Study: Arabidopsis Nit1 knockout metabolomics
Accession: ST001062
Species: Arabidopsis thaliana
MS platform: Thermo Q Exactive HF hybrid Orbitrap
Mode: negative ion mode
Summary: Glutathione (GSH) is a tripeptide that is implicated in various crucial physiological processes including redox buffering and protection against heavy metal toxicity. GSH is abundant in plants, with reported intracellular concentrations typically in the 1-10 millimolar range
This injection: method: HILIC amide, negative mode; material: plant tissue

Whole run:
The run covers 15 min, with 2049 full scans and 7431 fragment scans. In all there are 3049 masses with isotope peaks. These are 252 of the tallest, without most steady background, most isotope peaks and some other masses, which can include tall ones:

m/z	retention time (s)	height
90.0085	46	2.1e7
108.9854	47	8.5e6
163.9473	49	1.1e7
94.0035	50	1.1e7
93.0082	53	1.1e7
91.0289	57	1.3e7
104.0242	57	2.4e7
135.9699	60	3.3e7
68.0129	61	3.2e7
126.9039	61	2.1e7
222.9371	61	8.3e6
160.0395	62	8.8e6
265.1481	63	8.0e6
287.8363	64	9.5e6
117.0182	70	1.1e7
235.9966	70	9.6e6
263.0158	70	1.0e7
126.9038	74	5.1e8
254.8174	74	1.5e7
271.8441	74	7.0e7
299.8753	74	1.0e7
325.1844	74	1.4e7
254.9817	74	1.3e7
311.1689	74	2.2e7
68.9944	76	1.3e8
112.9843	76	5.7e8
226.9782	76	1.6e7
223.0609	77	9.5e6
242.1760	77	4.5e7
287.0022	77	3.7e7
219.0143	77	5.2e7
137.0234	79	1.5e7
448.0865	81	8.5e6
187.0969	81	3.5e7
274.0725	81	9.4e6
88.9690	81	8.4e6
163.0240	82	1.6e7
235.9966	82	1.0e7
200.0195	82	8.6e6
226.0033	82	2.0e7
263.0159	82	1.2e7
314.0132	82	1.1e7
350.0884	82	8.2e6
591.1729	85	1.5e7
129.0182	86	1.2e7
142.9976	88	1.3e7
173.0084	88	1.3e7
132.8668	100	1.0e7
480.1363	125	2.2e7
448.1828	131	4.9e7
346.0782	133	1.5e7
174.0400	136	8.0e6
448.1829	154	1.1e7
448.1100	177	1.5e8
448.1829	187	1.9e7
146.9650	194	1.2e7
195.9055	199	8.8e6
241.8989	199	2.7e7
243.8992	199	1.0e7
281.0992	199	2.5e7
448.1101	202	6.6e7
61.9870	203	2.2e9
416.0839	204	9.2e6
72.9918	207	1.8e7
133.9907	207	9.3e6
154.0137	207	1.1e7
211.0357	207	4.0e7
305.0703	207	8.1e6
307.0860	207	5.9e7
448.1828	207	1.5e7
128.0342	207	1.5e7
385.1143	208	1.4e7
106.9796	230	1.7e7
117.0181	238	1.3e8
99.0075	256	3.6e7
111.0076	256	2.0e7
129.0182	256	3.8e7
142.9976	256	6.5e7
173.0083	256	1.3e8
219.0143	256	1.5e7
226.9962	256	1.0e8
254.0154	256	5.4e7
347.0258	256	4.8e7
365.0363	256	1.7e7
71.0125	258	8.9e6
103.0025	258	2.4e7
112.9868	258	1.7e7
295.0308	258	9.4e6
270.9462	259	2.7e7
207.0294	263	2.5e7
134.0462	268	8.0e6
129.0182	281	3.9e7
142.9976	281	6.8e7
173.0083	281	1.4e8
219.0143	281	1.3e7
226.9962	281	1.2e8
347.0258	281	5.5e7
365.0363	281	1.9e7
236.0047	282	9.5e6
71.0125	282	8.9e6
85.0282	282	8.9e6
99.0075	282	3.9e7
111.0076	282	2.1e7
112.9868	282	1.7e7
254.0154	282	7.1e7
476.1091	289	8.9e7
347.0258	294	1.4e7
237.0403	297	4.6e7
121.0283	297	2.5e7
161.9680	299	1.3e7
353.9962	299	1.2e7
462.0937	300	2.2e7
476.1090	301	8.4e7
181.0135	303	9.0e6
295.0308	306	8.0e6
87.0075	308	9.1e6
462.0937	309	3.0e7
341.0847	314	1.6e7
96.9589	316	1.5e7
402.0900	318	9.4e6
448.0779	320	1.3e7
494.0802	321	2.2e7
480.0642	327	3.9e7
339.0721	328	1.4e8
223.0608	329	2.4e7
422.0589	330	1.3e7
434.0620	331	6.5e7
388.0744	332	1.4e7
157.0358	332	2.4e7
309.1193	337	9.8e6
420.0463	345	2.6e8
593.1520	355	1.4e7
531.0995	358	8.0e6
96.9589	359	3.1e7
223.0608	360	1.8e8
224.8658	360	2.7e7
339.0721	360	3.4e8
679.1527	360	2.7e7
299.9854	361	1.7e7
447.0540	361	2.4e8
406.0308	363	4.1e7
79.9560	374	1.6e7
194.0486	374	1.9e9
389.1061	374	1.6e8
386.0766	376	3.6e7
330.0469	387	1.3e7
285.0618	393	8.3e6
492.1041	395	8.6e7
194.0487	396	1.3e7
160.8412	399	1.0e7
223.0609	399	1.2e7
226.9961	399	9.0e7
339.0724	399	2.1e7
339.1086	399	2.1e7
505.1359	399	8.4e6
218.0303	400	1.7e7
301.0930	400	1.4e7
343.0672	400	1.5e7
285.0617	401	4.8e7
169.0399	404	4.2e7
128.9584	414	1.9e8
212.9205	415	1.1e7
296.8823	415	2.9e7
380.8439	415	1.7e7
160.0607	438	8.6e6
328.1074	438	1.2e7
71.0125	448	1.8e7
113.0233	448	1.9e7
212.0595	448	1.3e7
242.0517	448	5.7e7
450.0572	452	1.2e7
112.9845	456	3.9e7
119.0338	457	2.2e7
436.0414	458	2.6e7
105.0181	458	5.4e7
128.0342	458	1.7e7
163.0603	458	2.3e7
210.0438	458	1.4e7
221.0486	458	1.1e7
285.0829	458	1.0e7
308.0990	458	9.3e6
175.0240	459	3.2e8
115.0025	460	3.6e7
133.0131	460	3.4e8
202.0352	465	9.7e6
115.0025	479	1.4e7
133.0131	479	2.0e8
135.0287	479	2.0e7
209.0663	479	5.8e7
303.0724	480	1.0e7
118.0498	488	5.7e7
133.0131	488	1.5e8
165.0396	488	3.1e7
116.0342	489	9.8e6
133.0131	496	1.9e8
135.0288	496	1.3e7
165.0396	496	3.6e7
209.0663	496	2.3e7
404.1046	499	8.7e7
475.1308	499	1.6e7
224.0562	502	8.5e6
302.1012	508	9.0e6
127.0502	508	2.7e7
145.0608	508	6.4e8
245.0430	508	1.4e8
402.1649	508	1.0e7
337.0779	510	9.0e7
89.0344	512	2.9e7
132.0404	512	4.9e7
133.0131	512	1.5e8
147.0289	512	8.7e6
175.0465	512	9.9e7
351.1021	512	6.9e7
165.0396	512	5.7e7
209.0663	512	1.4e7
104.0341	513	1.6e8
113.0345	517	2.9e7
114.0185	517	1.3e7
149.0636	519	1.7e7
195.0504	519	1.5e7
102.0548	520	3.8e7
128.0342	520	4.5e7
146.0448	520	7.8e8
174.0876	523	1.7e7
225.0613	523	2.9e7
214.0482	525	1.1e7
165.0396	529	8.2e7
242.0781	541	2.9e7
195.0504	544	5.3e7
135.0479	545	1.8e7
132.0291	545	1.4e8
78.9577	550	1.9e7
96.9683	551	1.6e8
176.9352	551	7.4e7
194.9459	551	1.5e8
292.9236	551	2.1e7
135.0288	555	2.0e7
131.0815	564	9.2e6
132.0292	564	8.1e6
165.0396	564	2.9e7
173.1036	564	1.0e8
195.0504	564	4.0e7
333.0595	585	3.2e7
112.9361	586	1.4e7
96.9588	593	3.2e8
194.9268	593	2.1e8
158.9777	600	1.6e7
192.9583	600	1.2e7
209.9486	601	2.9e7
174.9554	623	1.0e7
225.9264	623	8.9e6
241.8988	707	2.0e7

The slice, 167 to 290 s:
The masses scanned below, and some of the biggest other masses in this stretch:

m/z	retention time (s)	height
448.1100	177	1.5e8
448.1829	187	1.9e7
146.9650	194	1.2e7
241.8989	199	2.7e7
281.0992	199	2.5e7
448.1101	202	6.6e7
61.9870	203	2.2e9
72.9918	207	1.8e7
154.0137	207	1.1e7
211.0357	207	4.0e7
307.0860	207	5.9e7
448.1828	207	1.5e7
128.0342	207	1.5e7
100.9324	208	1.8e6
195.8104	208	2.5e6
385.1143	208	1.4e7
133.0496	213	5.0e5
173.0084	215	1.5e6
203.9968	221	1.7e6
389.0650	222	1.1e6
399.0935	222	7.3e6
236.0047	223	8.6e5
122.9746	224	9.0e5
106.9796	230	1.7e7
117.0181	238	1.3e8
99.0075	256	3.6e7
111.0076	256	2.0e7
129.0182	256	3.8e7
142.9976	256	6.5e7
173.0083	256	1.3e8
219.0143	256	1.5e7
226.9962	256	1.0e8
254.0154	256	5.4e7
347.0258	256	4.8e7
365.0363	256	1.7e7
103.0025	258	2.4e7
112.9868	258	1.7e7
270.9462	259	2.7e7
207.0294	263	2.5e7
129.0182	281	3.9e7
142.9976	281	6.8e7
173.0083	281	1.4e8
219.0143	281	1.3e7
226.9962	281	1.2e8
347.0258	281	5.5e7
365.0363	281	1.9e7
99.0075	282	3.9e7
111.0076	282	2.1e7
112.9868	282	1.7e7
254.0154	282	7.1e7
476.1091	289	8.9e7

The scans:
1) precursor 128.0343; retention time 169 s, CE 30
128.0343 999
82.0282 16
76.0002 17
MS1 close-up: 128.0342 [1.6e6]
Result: Precursor loses CH2O2 to 82.0282. Best ion formula, uncertain: C5H6NO3-. A better scan would help confirm this.

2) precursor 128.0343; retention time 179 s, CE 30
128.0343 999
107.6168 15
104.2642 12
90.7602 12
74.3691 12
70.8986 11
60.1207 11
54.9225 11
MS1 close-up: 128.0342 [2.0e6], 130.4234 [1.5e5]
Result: Best ion formula, uncertain: C5H6NO3-. A better scan would help confirm this.

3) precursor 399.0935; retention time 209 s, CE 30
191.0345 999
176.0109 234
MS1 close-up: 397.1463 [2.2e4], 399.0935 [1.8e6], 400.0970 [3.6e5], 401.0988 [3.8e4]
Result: Composition C17H19O11-; not identified further.

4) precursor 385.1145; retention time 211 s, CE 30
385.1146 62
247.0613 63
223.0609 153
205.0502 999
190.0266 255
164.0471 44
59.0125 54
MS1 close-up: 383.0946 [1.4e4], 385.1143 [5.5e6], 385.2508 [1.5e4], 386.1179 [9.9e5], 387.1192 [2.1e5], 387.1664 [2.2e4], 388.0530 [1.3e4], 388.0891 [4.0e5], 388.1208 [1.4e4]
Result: Peaks explained: 205.0502 C11H9O4-, 59.0125 C2H3O2-. C17H21O10-; most likely C17H22O10 as [M-H]-. No structure assigned. Class: Cinnamic acids and derivatives.
Structure candidates for C17H22O10 [M-H]-, most likely first: Sinapoylhexoside, COc1cc(C=CC(=O)OC2OC(CO)C(O)C(O)C2O)cc(OC)c1O, p=0.22; COc1cc(C=CC(=O)OC2C(O)OC(CO)C(O)C2O)cc(OC)c1O (in silico), p=0.12; COc1cc(C=CC(=O)OC2C(O)C(O)OC(CO)C2O)cc(OC)c1O, p=0.04; COc1cc(C=CC(=O)OCC2OC(O)C(O)C(O)C2O)cc(OC)c1O, p=0.03; none of these, p=0.59

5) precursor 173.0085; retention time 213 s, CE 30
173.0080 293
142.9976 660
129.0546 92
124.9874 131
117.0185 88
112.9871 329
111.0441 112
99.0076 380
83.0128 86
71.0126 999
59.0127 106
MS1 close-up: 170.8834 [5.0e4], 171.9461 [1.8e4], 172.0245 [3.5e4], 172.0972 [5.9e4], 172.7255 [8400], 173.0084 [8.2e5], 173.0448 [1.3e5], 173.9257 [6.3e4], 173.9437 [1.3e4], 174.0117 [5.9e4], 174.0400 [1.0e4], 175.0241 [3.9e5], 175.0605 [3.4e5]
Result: The precursor loses CH2O (formaldehyde) to 142.9976. Characteristic ions: 59.0127 acetate or sugar cross-ring ion. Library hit: Dehydroascorbic acid; C6H6O6; [M-H]-; O=C1OC(C(O)CO)C(=O)C1=O. Isomers are not excluded. Compound class: Organoheterocyclic compounds > Lactones.

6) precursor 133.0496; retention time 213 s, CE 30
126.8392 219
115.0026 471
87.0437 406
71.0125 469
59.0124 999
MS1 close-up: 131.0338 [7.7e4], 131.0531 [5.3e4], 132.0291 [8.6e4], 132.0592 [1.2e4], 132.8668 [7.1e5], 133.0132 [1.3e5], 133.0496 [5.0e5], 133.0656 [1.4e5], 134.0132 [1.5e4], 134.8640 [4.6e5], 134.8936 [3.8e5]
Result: Precursor loses CH2O2 to 87.0437. Small ions: 87.0437 C4H7O2-, 71.0125 C3H3O2-, 59.0124 C2H3O2-. No formula scored well. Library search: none. The spectrum may be mixed.

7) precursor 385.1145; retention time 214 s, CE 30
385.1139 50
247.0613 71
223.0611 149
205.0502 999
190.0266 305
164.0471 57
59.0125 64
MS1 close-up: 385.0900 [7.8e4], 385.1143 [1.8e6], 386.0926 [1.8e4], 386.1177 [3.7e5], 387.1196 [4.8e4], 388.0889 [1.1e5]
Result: Fragments: 205.0502 C11H9O4-, 59.0125 C2H3O2-. C17H21O10-; most likely C17H22O10 as [M-H]-. No structure assigned. Class: Cinnamic acids and derivatives.
Structure candidates for C17H22O10 [M-H]-, most likely first: Sinapoylhexoside, COc1cc(C=CC(=O)OC2OC(CO)C(O)C(O)C2O)cc(OC)c1O, p=0.22; COc1cc(C=CC(=O)OC2C(O)OC(CO)C(O)C2O)cc(OC)c1O (in silico), p=0.12; COc1cc(C=CC(=O)OC2C(O)C(O)OC(CO)C2O)cc(OC)c1O, p=0.04; COc1cc(C=CC(=O)OCC2OC(O)C(O)C(O)C2O)cc(OC)c1O, p=0.03; none of these, p=0.59

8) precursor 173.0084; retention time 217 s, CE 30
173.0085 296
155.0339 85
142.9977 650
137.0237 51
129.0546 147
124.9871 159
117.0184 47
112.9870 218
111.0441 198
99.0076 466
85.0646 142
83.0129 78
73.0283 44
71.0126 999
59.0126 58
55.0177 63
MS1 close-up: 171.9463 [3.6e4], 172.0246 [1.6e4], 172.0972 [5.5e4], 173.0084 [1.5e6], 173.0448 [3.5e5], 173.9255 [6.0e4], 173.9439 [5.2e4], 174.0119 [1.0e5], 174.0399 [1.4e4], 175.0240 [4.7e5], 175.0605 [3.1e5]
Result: Assigned product ions: 142.9977 C5H3O5-, 112.9870 C4HO4-, 99.0076 C4H3O3-, 71.0126 C3H3O2-. Formula C6H6O6, ion [M-H]-. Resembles Dehydroascorbic acid (O=C1OC(C(O)CO)C(=O)C1=O) but not peak for peak; possibly an isomer. Class: Organoheterocyclic compounds > Lactones.

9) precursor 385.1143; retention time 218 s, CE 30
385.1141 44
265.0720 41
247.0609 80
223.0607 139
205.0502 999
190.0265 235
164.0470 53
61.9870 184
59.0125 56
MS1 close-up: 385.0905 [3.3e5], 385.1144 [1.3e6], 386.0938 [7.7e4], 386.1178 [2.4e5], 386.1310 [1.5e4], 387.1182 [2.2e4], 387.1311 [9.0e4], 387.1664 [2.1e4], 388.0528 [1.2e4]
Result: Fragments: 223.0607 C11H11O5-, 205.0502 C11H9O4-. Composition C17H21O10-; not identified further.

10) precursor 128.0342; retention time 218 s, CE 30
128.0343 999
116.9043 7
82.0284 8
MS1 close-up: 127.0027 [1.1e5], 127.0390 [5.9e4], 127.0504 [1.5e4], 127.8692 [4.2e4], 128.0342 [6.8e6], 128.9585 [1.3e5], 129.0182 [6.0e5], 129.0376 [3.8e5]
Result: Composition C5H6NO3-; not identified further.

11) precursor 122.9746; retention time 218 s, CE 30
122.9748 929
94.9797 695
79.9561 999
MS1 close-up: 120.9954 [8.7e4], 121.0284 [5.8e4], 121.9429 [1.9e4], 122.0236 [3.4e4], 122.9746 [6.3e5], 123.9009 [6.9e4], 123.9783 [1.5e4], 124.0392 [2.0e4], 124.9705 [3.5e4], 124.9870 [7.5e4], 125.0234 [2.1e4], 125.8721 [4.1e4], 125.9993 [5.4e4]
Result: C2H3O4S-; most likely C2H4O4S as [M-H]-. No structure assigned. Class: Organic sulfonic acids and derivatives.
Structure candidates for C2H4O4S [M-H]-, most likely first: Sulfoacetaldehyde, O=CCS(=O)(=O)O, p=0.39; oxirane-2-sulfonic acid, O=S(=O)(O)C1CO1, p=0.04; none of these, p=0.57

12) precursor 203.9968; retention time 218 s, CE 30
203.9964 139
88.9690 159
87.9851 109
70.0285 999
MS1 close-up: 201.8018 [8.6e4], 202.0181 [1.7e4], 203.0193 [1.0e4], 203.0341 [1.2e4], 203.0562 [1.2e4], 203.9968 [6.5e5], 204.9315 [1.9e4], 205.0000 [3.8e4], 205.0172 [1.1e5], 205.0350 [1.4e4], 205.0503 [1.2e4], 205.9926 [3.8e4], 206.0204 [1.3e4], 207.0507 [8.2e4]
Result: Peaks explained: 88.9690 C2HO2S-, 87.9851 C2H2NOS-, 70.0285 C3H4NO-. C6H6NO5S-; most likely C6H7NO5S as [M-H]-. No structure assigned. Class: Carboxylic acids and derivatives.

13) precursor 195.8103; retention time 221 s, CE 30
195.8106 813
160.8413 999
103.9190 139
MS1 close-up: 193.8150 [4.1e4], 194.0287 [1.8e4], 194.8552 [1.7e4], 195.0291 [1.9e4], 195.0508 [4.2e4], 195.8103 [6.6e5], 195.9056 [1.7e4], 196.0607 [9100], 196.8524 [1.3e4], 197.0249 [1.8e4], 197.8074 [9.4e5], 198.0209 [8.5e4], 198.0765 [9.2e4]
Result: Reads as inorganic or metal-containing ion.

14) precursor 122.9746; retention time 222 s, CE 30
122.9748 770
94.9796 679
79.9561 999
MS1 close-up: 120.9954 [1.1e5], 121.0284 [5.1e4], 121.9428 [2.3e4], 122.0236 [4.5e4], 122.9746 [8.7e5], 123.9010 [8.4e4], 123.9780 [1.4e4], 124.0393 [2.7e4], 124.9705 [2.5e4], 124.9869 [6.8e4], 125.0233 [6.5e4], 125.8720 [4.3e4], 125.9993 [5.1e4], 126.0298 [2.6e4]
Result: C2H3O4S-; most likely C2H4O4S as [M-H]-. No structure assigned. Class: Organic sulfonic acids and derivatives.
Structure candidates for C2H4O4S [M-H]-, most likely first: Sulfoacetaldehyde, O=CCS(=O)(=O)O, p=0.39; oxirane-2-sulfonic acid, O=S(=O)(O)C1CO1, p=0.04; none of these, p=0.57

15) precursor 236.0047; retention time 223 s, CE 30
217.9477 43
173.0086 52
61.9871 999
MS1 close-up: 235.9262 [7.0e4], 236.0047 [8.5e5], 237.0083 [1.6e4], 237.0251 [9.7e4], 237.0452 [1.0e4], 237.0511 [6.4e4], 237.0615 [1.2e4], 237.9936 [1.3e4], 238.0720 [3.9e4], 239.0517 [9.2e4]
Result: Small ions: 173.0086 C6H5O6-. Ranked ion formulas (unconfirmed): C6H6NO9- 0.64; C7H10NO4S2- 0.35. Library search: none.

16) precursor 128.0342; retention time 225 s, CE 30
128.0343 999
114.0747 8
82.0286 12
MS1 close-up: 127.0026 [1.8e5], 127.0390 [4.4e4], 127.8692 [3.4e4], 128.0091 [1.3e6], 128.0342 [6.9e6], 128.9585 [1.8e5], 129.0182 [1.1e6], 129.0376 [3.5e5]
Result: Precursor loses CH2O2 to 82.0286. Composition C5H6NO3-; not identified further. A better scan would help confirm this.

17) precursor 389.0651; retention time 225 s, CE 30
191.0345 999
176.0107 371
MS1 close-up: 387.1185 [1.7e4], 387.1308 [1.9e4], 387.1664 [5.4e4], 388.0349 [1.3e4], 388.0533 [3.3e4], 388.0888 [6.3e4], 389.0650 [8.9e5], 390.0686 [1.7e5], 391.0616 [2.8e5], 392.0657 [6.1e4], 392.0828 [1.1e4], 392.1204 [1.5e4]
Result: C16H18ClO9-; most likely C16H18O9 as [M+Cl]-. No structure assigned.
Structure candidates for C16H18O9 [M+Cl]-, most likely first: Magnolioside, COc1cc2oc(=O)ccc2cc1OC1OC(CO)C(O)C(O)C1O, p=0.22; Scopolin, COc1cc2ccc(=O)oc2cc1OC1OC(CO)C(O)C(O)C1O, p=0.08; daphnetin 7-O-methyl ether 8-glucoside, COc1ccc2ccc(=O)oc2c1OC1OC(CO)C(O)C(O)C1O, p=0.03; none of these, p=0.67

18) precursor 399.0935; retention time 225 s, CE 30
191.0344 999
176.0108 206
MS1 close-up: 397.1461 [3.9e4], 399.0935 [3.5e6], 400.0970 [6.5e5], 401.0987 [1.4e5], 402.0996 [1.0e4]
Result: Comes out with scan 17, and together they fit one molecule, C16H18O9, as [M+Cl]- there and [M+HCOO]- here. [M+HCOO]- of C16H18O9; a weak lead is Scopolin, COc1cc2ccc(=O)oc2cc1OC1OC(CO)C(O)C(O)C1O or something close to it.

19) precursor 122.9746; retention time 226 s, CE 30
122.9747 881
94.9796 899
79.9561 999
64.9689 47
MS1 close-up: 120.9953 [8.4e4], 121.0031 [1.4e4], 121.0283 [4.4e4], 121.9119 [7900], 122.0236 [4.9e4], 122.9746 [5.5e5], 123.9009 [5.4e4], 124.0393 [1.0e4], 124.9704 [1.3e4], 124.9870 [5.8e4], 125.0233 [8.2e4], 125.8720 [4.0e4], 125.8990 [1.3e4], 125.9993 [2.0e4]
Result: Fragments: 94.9796 CH3O3S-, 64.9689 HO2S-. C2H3O4S-; most likely C2H4O4S as [M-H]-. No structure assigned. Class: Organic sulfonic acids and derivatives.
Structure candidates for C2H4O4S [M-H]-, most likely first: Sulfoacetaldehyde, O=CCS(=O)(=O)O, p=0.39; oxirane-2-sulfonic acid, O=S(=O)(O)C1CO1, p=0.04; none of these, p=0.57

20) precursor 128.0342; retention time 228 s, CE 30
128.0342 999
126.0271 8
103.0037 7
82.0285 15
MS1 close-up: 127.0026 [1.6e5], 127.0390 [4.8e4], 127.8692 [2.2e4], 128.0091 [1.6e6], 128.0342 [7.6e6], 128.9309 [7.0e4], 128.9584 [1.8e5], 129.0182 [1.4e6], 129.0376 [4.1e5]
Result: Precursor loses CH2O2 to 82.0285. Composition C5H6NO3-; not identified further. A better scan would help confirm this.

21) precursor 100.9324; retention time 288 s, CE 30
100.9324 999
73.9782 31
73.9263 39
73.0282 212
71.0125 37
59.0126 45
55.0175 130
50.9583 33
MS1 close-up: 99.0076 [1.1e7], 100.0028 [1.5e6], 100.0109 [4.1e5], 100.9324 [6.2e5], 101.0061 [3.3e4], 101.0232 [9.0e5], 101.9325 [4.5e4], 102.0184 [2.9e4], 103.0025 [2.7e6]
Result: No formula scored well. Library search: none. The spectrum may be mixed.

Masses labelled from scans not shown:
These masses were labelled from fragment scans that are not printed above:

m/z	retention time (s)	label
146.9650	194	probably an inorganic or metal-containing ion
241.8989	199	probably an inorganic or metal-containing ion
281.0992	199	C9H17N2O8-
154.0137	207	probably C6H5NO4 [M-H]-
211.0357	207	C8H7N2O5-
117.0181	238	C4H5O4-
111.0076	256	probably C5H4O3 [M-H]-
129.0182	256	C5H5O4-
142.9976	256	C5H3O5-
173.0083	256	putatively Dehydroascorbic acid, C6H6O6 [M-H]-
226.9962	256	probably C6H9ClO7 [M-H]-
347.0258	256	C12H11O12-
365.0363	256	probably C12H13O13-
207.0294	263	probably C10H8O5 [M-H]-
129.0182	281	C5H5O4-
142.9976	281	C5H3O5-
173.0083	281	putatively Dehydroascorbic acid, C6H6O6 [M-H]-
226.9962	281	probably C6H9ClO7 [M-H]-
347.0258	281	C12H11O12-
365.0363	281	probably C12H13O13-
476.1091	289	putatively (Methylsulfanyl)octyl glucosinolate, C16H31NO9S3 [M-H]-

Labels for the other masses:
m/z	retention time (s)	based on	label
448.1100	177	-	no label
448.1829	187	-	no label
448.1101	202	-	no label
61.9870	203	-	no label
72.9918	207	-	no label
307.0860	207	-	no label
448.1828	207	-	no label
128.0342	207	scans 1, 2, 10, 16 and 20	tentatively C5H6NO3-
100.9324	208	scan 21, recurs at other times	no label (perhaps background, or a peak's tail)
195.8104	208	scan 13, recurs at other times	probably an inorganic or metal-containing ion (perhaps background, or a peak's tail)
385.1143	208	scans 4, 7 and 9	probably C17H22O10 [M-H]-
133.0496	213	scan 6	no label
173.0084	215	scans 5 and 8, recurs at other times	putatively Dehydroascorbic acid, C6H6O6 [M-H]- (perhaps background, or a peak's tail)
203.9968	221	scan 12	probably C6H7NO5S [M-H]-
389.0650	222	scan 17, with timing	probably [M+Cl]- of the molecule that gives 399.0935 (tentatively Scopolin or an isomer)
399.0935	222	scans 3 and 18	tentatively Scopolin or an isomer, C16H18O9 [M+HCOO]-
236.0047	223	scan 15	no label
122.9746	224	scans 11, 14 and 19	probably C2H4O4S [M-H]-
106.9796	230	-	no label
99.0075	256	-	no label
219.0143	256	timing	probably [M+HCOO]- of the molecule that gives 173.0083 (putatively Dehydroascorbic acid)
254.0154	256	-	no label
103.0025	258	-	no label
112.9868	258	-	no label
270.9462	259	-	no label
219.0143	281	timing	probably [M+HCOO]- of the molecule that gives 173.0083 (putatively Dehydroascorbic acid)
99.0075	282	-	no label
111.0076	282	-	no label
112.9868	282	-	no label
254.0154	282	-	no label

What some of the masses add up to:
- At 222 s, 2 masses probably come from one molecule, tentatively Scopolin or an isomer (C16H18O9): 399.0935 [M+HCOO]- and 389.0650 [M+Cl]-.
- At 256 s, 2 masses probably come from one molecule, putatively Dehydroascorbic acid (C6H6O6): 173.0083 [M-H]- and 219.0143 [M+HCOO]-.
- At 281 s, 2 masses probably come from one molecule, putatively Dehydroascorbic acid (C6H6O6): 173.0083 [M-H]- and 219.0143 [M+HCOO]-.